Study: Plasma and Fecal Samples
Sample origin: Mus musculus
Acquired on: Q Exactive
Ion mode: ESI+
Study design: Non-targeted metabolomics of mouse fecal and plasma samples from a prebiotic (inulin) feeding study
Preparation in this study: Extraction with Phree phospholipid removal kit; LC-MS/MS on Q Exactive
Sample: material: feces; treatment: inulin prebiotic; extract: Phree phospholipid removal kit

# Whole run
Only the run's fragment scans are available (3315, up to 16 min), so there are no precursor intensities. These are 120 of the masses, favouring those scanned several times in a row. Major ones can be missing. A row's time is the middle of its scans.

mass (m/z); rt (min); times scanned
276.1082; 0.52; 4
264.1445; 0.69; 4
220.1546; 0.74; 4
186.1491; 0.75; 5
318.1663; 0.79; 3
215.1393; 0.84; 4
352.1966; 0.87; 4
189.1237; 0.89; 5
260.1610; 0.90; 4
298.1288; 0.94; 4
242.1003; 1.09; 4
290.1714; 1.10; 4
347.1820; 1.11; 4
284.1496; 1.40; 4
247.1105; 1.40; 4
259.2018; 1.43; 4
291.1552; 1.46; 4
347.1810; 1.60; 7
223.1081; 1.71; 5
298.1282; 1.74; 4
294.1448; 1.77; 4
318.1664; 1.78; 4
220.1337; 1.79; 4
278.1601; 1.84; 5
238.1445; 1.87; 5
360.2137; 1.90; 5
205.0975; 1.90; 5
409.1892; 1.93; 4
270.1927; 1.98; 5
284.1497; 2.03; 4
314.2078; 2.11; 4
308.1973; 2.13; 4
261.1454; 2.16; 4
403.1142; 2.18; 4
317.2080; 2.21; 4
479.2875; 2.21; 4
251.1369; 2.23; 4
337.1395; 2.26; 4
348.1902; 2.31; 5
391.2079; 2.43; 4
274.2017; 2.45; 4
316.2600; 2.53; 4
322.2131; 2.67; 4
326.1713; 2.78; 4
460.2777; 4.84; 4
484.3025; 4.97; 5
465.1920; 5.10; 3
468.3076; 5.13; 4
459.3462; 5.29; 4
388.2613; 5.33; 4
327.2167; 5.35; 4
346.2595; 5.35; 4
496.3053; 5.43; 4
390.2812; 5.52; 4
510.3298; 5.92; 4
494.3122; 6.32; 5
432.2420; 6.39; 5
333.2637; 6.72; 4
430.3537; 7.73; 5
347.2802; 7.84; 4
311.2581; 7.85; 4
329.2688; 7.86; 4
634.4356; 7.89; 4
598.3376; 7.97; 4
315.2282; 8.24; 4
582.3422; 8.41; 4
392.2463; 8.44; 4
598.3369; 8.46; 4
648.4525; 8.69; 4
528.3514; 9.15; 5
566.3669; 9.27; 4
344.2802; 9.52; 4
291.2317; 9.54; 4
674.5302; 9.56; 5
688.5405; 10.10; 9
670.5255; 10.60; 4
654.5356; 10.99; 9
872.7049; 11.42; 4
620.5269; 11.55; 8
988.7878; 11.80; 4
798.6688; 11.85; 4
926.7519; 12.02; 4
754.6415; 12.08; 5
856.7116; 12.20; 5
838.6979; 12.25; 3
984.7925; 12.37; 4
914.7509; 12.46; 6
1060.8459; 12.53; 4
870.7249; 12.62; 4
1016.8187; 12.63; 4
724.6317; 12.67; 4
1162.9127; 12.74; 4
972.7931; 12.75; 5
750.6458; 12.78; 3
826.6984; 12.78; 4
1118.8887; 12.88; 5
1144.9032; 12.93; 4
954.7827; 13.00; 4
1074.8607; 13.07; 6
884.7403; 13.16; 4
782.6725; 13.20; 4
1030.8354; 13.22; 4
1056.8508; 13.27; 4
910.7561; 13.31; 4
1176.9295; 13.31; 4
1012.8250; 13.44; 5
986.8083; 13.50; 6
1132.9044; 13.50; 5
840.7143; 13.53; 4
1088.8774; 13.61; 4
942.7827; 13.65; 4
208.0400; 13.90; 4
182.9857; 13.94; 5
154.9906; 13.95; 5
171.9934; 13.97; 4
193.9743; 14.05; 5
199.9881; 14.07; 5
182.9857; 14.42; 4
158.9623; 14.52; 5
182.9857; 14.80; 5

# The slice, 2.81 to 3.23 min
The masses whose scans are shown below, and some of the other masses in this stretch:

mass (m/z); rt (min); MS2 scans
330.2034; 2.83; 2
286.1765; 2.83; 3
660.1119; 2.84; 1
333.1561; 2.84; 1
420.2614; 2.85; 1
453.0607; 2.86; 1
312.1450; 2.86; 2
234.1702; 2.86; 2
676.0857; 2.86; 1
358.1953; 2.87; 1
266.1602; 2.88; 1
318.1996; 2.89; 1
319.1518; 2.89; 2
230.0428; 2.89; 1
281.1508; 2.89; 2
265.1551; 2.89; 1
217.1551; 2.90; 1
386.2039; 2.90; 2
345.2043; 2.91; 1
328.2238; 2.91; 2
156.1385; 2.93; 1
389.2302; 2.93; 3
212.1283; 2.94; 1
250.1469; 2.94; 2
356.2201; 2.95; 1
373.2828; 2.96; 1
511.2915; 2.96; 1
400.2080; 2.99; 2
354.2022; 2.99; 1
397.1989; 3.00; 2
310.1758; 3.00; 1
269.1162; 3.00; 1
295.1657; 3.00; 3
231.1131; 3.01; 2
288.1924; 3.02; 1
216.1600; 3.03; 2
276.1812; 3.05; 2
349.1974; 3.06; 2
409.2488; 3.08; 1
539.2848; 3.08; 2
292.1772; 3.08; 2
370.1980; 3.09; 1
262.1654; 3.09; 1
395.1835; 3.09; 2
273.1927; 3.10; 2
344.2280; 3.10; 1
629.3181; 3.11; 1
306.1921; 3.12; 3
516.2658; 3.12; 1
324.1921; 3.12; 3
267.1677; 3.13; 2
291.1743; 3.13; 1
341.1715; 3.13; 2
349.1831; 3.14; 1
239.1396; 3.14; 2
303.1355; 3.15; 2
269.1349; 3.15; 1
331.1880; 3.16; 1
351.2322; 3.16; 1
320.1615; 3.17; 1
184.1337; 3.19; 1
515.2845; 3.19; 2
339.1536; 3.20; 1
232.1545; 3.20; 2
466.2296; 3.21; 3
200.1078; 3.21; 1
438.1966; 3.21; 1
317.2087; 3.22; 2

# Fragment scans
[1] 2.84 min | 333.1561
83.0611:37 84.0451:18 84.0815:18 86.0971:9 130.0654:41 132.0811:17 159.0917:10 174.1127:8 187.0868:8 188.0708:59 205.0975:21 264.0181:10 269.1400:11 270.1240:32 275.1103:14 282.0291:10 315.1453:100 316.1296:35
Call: Tentatively Glutaminyl-tryptophan, NC(=O)CCC(N)C(=O)NC(Cc1c[nH]c2ccccc12)C(=O)O or a related isomer (C16H20N4O4, [M+H]+). Likely class: Carboxylic acids and derivatives.
Fragment ions:
83.0611 = C4H7N2+
84.0451 = C4H6NO+
84.0815 = C5H10N+
86.0971 = C5H12N+
130.0654 = C9H8N+
132.0811 = C9H10N+
159.0917 = C10H11N2+
174.1127 = C8H16NO3+
187.0868 = C11H11N2O+
188.0708 = C11H10NO2+
205.0975 = C11H13N2O2+
269.1400 = C15H17N4O+
270.1240 = C15H16N3O2+
315.1453 = C16H19N4O3+
316.1296 = C16H18N3O4+

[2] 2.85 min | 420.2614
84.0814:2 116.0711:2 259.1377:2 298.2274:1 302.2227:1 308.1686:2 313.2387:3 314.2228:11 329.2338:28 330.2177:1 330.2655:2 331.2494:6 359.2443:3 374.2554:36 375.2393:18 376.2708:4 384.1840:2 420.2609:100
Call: Precursor loses CH3NO to 375.2393, CH2O2 to 374.2554.

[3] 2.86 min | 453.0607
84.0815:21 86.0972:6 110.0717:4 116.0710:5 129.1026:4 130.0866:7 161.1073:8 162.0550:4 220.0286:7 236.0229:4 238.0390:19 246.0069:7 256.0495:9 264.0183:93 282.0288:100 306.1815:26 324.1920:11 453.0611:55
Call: Formula candidates: C18H17N2O10S+, score 0.74. The first would be C18H16N2O10S as [M+H]+. If C18H17N2O10S+: peaks explained: 282.0288 C8H12NO8S+, 264.0183 C8H10NO7S+, 246.0069 C8H8NO6S+, 220.0286 C7H10NO5S+, 161.1073 C10H13N2+, 116.0710 C5H10NO2+, 84.0815 C5H10N+.

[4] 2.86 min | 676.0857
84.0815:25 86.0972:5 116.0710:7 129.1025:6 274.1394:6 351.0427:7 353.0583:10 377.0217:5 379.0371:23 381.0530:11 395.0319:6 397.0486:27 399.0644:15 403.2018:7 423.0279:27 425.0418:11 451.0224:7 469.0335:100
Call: Low-mass fragments fit 129.1025 C6H13N2O+, 116.0710 C5H10NO2+, 84.0815 C5H10N+.

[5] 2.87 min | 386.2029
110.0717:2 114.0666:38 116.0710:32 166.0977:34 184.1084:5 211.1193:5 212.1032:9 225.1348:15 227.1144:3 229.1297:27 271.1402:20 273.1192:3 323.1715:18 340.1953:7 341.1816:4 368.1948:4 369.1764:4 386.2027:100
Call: Ion C16H28N5O6+, likely [M+H]+ of C16H27N5O6; structure open. Likely class: Carboxylic acids and derivatives.
Fragment ions:
110.0717 = C5H8N3+
114.0666 = C4H8N3O+
116.0710 = C5H10NO2+
166.0977 = C8H12N3O+
184.1084 = C8H14N3O2+
211.1193 = C9H15N4O2+
212.1032 = C9H14N3O3+
227.1144 = C9H15N4O3+
229.1297 = C9H17N4O3+
271.1402 = C11H19N4O4+
273.1192 = C10H17N4O5+
323.1715 = C15H23N4O4+
341.1816 = C15H25N4O5+
368.1948 = C16H26N5O5+
369.1764 = C16H25N4O6+
386.2027 = precursor

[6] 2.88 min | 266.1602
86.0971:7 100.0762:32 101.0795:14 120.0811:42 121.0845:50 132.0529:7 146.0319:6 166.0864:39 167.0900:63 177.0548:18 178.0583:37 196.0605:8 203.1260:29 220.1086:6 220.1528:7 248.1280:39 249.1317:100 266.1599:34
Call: Low-mass fragments fit 100.0762 C5H10NO+, 86.0971 C5H12N+.

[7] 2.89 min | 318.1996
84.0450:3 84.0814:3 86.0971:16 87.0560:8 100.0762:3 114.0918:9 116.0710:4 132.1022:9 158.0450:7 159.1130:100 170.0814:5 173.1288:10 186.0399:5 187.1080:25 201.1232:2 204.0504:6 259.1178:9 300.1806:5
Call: Low-mass fragments fit 132.1022 C6H14NO2+, 114.0918 C6H12NO+, 87.0560 C3H7N2O+, 86.0971 C5H12N+.

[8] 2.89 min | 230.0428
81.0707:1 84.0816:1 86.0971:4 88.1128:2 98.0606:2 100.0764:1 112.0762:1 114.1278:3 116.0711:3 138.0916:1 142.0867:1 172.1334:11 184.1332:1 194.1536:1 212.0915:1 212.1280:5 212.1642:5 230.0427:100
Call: The ion is C10H9NNaO4+. Another ion of the same compound would help confirm this.

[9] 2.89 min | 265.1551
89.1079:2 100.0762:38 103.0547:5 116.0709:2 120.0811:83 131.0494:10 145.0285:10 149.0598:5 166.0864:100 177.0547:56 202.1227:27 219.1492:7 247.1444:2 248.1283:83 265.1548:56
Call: Tentatively 2-(5-aminopentanoylamino)-3-phenylpropanoic acid, NCCCCC(=O)NC(Cc1ccccc1)C(=O)O (C14H20N2O3, [M+H]+). Likely class: Carboxylic acids and derivatives.
Chance of each structure for C14H20N2O3 [M+H]+:
2-(5-aminopentanoylamino)-3-phenylpropanoic acid, NCCCCC(=O)NC(Cc1ccccc1)C(=O)O, p=0.58
other, p=0.42
Fragment ions:
100.0762 = C5H10NO+
103.0547 = C8H7+
120.0811 = C8H10N+
131.0494 = C9H7O+
145.0285 = C9H5O2+
149.0598 = C9H9O2+
166.0864 = C9H12NO2+
177.0547 = C10H9O3+
202.1227 = C13H16NO+
219.1492 = C13H19N2O+
248.1283 = C14H18NO3+
265.1548 = precursor

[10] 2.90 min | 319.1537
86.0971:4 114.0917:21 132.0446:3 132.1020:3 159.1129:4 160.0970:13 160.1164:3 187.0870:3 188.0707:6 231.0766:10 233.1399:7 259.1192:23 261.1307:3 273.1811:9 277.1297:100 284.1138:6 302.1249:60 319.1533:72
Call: Ion formula probably C18H23O5+. This spectrum alone may not be enough to confirm it. Some main peaks are unassigned, so the spectrum may be mixed.

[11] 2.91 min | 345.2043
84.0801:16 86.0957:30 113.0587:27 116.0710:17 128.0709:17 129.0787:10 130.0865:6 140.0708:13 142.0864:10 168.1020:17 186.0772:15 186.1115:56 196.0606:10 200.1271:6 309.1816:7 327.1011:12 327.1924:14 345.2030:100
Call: Ion formula probably C16H29N2O6+.
Fragment ions:
84.0801 = C5H10N+
86.0957 = C5H12N+
116.0710 = C5H10NO2+
128.0709 = C6H10NO2+
130.0865 = C6H12NO2+
140.0708 = C7H10NO2+
142.0864 = C7H12NO2+
168.1020 = C9H14NO2+
186.0772 = C8H12NO4+
309.1816 = C16H25N2O4+
327.1924 = C16H27N2O5+
345.2030 = precursor

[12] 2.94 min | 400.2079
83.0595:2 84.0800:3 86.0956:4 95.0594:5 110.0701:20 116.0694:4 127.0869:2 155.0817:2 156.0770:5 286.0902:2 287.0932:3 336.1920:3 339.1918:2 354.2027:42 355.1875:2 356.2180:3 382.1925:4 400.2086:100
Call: Precursor loses CH2O2 to 354.2027. Low-mass fragments fit 156.0770 C6H10N3O2+, 155.0817 C7H11N2O2+, 127.0869 C6H11N2O+.

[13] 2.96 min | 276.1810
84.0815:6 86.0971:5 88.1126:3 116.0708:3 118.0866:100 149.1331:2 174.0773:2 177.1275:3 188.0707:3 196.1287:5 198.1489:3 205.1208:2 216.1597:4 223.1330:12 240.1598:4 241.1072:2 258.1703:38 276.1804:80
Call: Ion formula probably C13H26NO5+. A better scan would help confirm this.
Fragment ions:
223.1330 = C13H19O3+
258.1703 = C13H24NO4+
276.1804 = precursor

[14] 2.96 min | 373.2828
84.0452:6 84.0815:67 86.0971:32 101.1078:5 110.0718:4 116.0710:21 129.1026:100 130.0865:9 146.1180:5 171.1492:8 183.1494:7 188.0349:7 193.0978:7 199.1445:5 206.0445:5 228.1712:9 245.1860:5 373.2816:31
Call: Tentatively Lys-Ile-Leu, CCC(C)C(NC(=O)C(N)CCCCN)C(=O)NC(CC(C)C)C(=O)O or a related isomer (C18H36N4O4, [M+H]+). Likely class: Polypeptides.
Fragment ions:
84.0452 = C4H6NO+
84.0815 = C5H10N+
86.0971 = C5H12N+
101.1078 = C5H13N2+
110.0718 = C5H8N3+
116.0710 = C5H10NO2+
129.1026 = C6H13N2O+
130.0865 = C6H12NO2+
146.1180 = C7H16NO2+
171.1492 = C9H19N2O+
183.1494 = C10H19N2O+
193.0978 = C10H13N2O2+
199.1445 = C10H19N2O2+
228.1712 = C11H22N3O2+
245.1860 = C12H25N2O3+
373.2816 = precursor

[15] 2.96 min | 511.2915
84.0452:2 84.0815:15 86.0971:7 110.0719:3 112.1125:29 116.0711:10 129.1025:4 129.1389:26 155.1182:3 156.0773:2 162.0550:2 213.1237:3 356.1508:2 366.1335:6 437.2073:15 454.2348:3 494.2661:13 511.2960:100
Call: Precursor loses NH3 to 494.2661. Formula candidates: C28H39N4O5+, score 0.74. If C28H39N4O5+: fragments: 494.2661 C28H36N3O5+, 454.2348 C25H32N3O5+, 437.2073 C25H29N2O5+, 356.1508 C20H22NO5+, 213.1237 C10H17N2O3+, 162.0550 C9H8NO2+, 156.0773 C6H10N3O2+, 155.1182 C8H15N2O+, 129.1389 C7H17N2+, 129.1025 C6H13N2O+, 116.0711 C5H10NO2+, 112.1125 C7H14N+, 110.0719 C5H8N3+, 86.0971 C5H12N+, 84.0815 C5H10N+, 84.0452 C4H6NO+.

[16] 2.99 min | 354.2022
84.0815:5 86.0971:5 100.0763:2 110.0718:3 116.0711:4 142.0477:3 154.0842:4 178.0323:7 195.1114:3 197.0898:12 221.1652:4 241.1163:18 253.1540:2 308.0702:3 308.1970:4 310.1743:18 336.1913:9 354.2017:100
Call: Ion formula probably C15H29N3NaO5+.
Fragment ions:
84.0815 = C5H10N+
86.0971 = C5H12N+
100.0763 = C5H10NO+
110.0718 = C5H8N3+
116.0711 = C5H10NO2+
142.0477 = C4H9NNaO3+
154.0842 = C6H13NNaO2+
195.1114 = C8H16N2NaO2+
197.0898 = C7H14N2NaO3+
221.1652 = C13H21N2O+
241.1163 = C9H18N2NaO4+
310.1743 = C13H25N3NaO4+
336.1913 = C15H27N3NaO4+
354.2017 = precursor

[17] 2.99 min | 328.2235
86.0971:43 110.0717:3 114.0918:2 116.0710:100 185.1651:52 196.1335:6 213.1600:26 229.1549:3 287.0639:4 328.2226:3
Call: Ion C16H30N3O4+, likely [M+H]+ of C16H29N3O4; structure open. Likely class: Carboxylic acids and derivatives.
Chance of each structure for C16H29N3O4 [M+H]+:
Ile-Val-Pro, CCC(C)C(N)C(=O)NC(C(=O)N1CCCC1C(=O)O)C(C)C, p=0.10
Val-Ile-Pro, CCC(C)C(NC(=O)C(N)C(C)C)C(=O)N1CCCC1C(=O)O, p=0.08
Leu-Val-Pro, CC(C)CC(N)C(=O)NC(C(=O)N1CCCC1C(=O)O)C(C)C, p=0.06
Val-Leu-Pro, CC(C)CC(NC(=O)C(N)C(C)C)C(=O)N1CCCC1C(=O)O, p=0.04
other, p=0.72
Fragment ions:
86.0971 = C5H12N+
116.0710 = C5H10NO2+
185.1651 = C10H21N2O+
196.1335 = C11H18NO2+
213.1600 = C11H21N2O2+
328.2226 = precursor

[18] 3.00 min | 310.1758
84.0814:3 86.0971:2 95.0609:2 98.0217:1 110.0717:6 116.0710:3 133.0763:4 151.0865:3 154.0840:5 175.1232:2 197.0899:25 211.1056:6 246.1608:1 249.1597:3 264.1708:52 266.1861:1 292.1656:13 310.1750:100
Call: Ion C13H25N3NaO4+, likely [M+Na]+ of C13H25N3O4; structure open.

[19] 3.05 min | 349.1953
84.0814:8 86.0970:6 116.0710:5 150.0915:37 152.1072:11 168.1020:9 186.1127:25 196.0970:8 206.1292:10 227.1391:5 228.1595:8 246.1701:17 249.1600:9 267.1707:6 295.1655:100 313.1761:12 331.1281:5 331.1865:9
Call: Ion formula probably C15H29N2O7+.
Fragment ions:
84.0814 = C5H10N+
86.0970 = C5H12N+
116.0710 = C5H10NO2+
150.0915 = C9H12NO+
152.1072 = C9H14NO+
168.1020 = C9H14NO2+
186.1127 = C9H16NO3+
227.1391 = C11H19N2O3+
228.1595 = C12H22NO3+
246.1701 = C12H24NO4+
249.1600 = C14H21N2O2+
267.1707 = C14H23N2O3+
295.1655 = C15H23N2O4+
313.1761 = C15H25N2O5+
331.1865 = C15H27N2O6+

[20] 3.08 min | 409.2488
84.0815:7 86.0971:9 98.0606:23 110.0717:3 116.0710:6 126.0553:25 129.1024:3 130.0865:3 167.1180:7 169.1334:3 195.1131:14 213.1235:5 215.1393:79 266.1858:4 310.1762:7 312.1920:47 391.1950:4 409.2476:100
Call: Low-mass fragments fit 126.0553 C6H8NO2+, 116.0710 C5H10NO2+, 98.0606 C5H8NO+, 86.0971 C5H12N+, 84.0815 C5H10N+.

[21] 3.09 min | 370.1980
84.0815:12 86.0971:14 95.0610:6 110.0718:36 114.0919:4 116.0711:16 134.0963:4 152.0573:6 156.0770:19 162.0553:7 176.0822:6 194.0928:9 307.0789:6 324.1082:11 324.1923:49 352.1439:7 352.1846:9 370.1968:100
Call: Ion formula probably C17H28N3O6+.
Fragment ions:
84.0815 = C5H10N+
86.0971 = C5H12N+
95.0610 = C5H7N2+
110.0718 = C5H8N3+
114.0919 = C6H12NO+
116.0711 = C5H10NO2+
134.0963 = C9H12N+
156.0770 = C6H10N3O2+
162.0553 = C9H8NO2+
176.0822 = C9H10N3O+
194.0928 = C9H12N3O2+
324.1923 = C16H26N3O4+
370.1968 = precursor

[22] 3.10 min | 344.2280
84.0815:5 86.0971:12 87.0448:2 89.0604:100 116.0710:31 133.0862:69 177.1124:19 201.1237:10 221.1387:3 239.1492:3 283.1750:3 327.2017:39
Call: The ion is C14H34NO8+. Likely class: Organooxygen compounds.
Fragment ions:
89.0604 = C4H9O2+
133.0862 = C6H13O3+
177.1124 = C8H17O4+
327.2017 = C14H31O8+

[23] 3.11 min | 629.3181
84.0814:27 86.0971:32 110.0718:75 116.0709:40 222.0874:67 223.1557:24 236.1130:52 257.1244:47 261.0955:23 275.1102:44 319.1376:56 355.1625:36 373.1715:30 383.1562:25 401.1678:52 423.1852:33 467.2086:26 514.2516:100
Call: Low-mass fragments fit 116.0709 C5H10NO2+, 110.0718 C5H8N3+, 86.0971 C5H12N+, 84.0814 C5H10N+.

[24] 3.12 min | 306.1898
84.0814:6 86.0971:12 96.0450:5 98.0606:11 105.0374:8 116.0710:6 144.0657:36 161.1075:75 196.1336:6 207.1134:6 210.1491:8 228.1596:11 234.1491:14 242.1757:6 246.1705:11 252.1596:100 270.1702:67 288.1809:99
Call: Precursor loses 2 H2O to 270.1702, 3 H2O to 252.1596. Low-mass fragments fit 144.0657 C6H10NO3+, 116.0710 C5H10NO2+, 98.0606 C5H8NO+, 96.0450 C5H6NO+, 86.0971 C5H12N+, 84.0814 C5H10N+.

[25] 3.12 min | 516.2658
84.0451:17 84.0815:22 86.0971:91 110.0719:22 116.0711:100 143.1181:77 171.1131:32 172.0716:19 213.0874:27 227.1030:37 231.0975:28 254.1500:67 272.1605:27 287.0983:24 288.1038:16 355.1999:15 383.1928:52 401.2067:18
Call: Low-mass fragments fit 172.0716 C6H10N3O3+, 171.1131 C8H15N2O2+, 143.1181 C7H15N2O+, 116.0711 C5H10NO2+, 86.0971 C5H12N+, 84.0815 C5H10N+, 84.0451 C4H6NO+.

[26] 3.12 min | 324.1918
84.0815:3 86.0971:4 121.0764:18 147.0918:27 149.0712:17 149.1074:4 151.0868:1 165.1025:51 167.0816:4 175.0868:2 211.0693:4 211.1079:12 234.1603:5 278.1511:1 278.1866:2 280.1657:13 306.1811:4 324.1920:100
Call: The ion is C16H26N3O4+. Likely class: Carboxylic acids and derivatives.
Fragment ions:
84.0815 = C5H10N+
86.0971 = C5H12N+
121.0764 = C7H9N2+
147.0918 = C9H11N2+
149.0712 = C8H9N2O+
149.1074 = C9H13N2+
165.1025 = C9H13N2O+
167.0816 = C8H11N2O2+
175.0868 = C10H11N2O+
211.1079 = C10H15N2O3+
234.1603 = C13H20N3O+
278.1866 = C15H24N3O2+
280.1657 = C14H22N3O3+
306.1811 = C16H24N3O3+
324.1920 = precursor

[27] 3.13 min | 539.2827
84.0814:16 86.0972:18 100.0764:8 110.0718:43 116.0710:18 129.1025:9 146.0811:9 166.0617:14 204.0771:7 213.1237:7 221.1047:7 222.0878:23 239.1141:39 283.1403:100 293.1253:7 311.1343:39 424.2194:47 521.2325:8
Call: Ion formula probably C24H39N6O8+.
Fragment ions:
84.0814 = C5H10N+
86.0972 = C5H12N+
100.0764 = C5H10NO+
110.0718 = C5H8N3+
116.0710 = C5H10NO2+
129.1025 = C6H13N2O+
146.0811 = C6H12NO3+
166.0617 = C7H8N3O2+
204.0771 = C10H10N3O2+
213.1237 = C10H17N2O3+
221.1047 = C10H13N4O2+
222.0878 = C10H12N3O3+
293.1253 = C13H17N4O4+
424.2194 = C19H30N5O6+

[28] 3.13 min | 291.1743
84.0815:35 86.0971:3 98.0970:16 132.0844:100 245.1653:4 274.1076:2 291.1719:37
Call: Level 3: related to the [M+H]+ ion of Met-Leu, CSCCC(N)C(=O)NC(CC(C)C)C(=O)O, with +C2H4 (+28.0313 Da). (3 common, 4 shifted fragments) Ion C13H27N2O3S+, neutral C13H26N2O3S. The formula is firmer than the structure.
Fragment ions:
84.0815 = C5H10N+
86.0971 = C5H12N+
98.0970 = C6H12N+
132.0844 = C6H14NS+
291.1719 = precursor

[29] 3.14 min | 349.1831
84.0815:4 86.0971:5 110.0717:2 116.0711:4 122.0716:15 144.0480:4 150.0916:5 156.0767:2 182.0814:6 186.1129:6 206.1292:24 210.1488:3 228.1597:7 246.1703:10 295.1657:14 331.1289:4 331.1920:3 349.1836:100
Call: Low-mass fragments fit 156.0767 C6H10N3O2+, 150.0916 C9H12NO+, 122.0716 C6H8N3+, 116.0711 C5H10NO2+, 110.0717 C5H8N3+, 86.0971 C5H12N+, 84.0815 C5H10N+.

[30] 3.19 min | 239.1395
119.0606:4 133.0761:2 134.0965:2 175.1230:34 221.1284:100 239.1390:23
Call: Ion C12H19N2O3+, likely [M+H]+ of C12H18N2O3; structure open.
Fragment ions:
175.1230 = C11H15N2+
221.1284 = C12H17N2O2+
239.1390 = precursor

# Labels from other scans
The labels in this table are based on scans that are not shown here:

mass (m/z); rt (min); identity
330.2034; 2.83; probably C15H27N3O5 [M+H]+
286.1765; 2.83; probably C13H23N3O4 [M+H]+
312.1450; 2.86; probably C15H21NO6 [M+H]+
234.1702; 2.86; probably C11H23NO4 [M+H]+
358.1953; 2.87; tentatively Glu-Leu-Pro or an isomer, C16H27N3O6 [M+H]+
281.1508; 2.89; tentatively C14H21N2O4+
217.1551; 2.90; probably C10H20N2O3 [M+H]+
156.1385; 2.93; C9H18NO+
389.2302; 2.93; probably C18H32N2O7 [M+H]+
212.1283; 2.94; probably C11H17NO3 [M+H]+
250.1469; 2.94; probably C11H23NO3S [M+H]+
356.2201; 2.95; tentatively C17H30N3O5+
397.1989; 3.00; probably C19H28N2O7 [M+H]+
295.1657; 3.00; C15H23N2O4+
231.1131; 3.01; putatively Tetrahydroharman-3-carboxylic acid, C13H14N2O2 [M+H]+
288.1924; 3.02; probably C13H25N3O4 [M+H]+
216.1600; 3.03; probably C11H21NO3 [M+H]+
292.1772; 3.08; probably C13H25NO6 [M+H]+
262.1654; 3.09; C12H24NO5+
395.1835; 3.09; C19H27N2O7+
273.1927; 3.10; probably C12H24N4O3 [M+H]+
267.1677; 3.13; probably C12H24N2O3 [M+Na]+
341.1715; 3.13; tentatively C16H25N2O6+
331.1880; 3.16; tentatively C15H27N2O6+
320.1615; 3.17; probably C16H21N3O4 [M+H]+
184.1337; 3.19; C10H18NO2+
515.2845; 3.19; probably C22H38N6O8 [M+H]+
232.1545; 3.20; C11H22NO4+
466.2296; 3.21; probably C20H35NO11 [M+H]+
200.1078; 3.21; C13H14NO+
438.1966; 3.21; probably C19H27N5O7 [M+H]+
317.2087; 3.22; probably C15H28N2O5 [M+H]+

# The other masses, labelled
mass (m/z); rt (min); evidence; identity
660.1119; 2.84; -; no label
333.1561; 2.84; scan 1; tentatively Glutaminyl-tryptophan or an isomer, C16H20N4O4 [M+H]+
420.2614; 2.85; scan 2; no label
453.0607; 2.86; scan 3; no label
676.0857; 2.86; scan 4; no label
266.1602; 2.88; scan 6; no label
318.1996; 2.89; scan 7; no label
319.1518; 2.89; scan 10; tentatively C18H23O5+ (the spectrum may be mixed)
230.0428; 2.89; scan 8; probably C10H9NNaO4+
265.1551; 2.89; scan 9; tentatively 2-(5-aminopentanoylamino)-3-phenylpropanoic acid, C14H20N2O3 [M+H]+
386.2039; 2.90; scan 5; probably C16H27N5O6 [M+H]+
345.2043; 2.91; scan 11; tentatively C16H29N2O6+
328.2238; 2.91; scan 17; probably C16H29N3O4 [M+H]+
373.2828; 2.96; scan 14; tentatively Lys-Ile-Leu or an isomer, C18H36N4O4 [M+H]+
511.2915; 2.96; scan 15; no label
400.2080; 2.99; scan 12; no label
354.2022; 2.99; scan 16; tentatively C15H29N3NaO5+
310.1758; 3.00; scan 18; probably C13H25N3O4 [M+Na]+
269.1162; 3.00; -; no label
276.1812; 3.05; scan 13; tentatively C13H26NO5+
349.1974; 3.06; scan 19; tentatively C15H29N2O7+
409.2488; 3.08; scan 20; no label
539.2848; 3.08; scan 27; tentatively C24H39N6O8+
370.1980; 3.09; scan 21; tentatively C17H28N3O6+
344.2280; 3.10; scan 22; C14H34NO8+
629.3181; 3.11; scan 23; no label
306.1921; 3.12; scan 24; no label
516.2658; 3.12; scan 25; no label
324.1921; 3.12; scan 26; C16H26N3O4+
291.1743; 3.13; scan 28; probably C13H26N2O3S [M+H]+
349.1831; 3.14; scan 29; no label
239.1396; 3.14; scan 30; probably C12H18N2O3 [M+H]+
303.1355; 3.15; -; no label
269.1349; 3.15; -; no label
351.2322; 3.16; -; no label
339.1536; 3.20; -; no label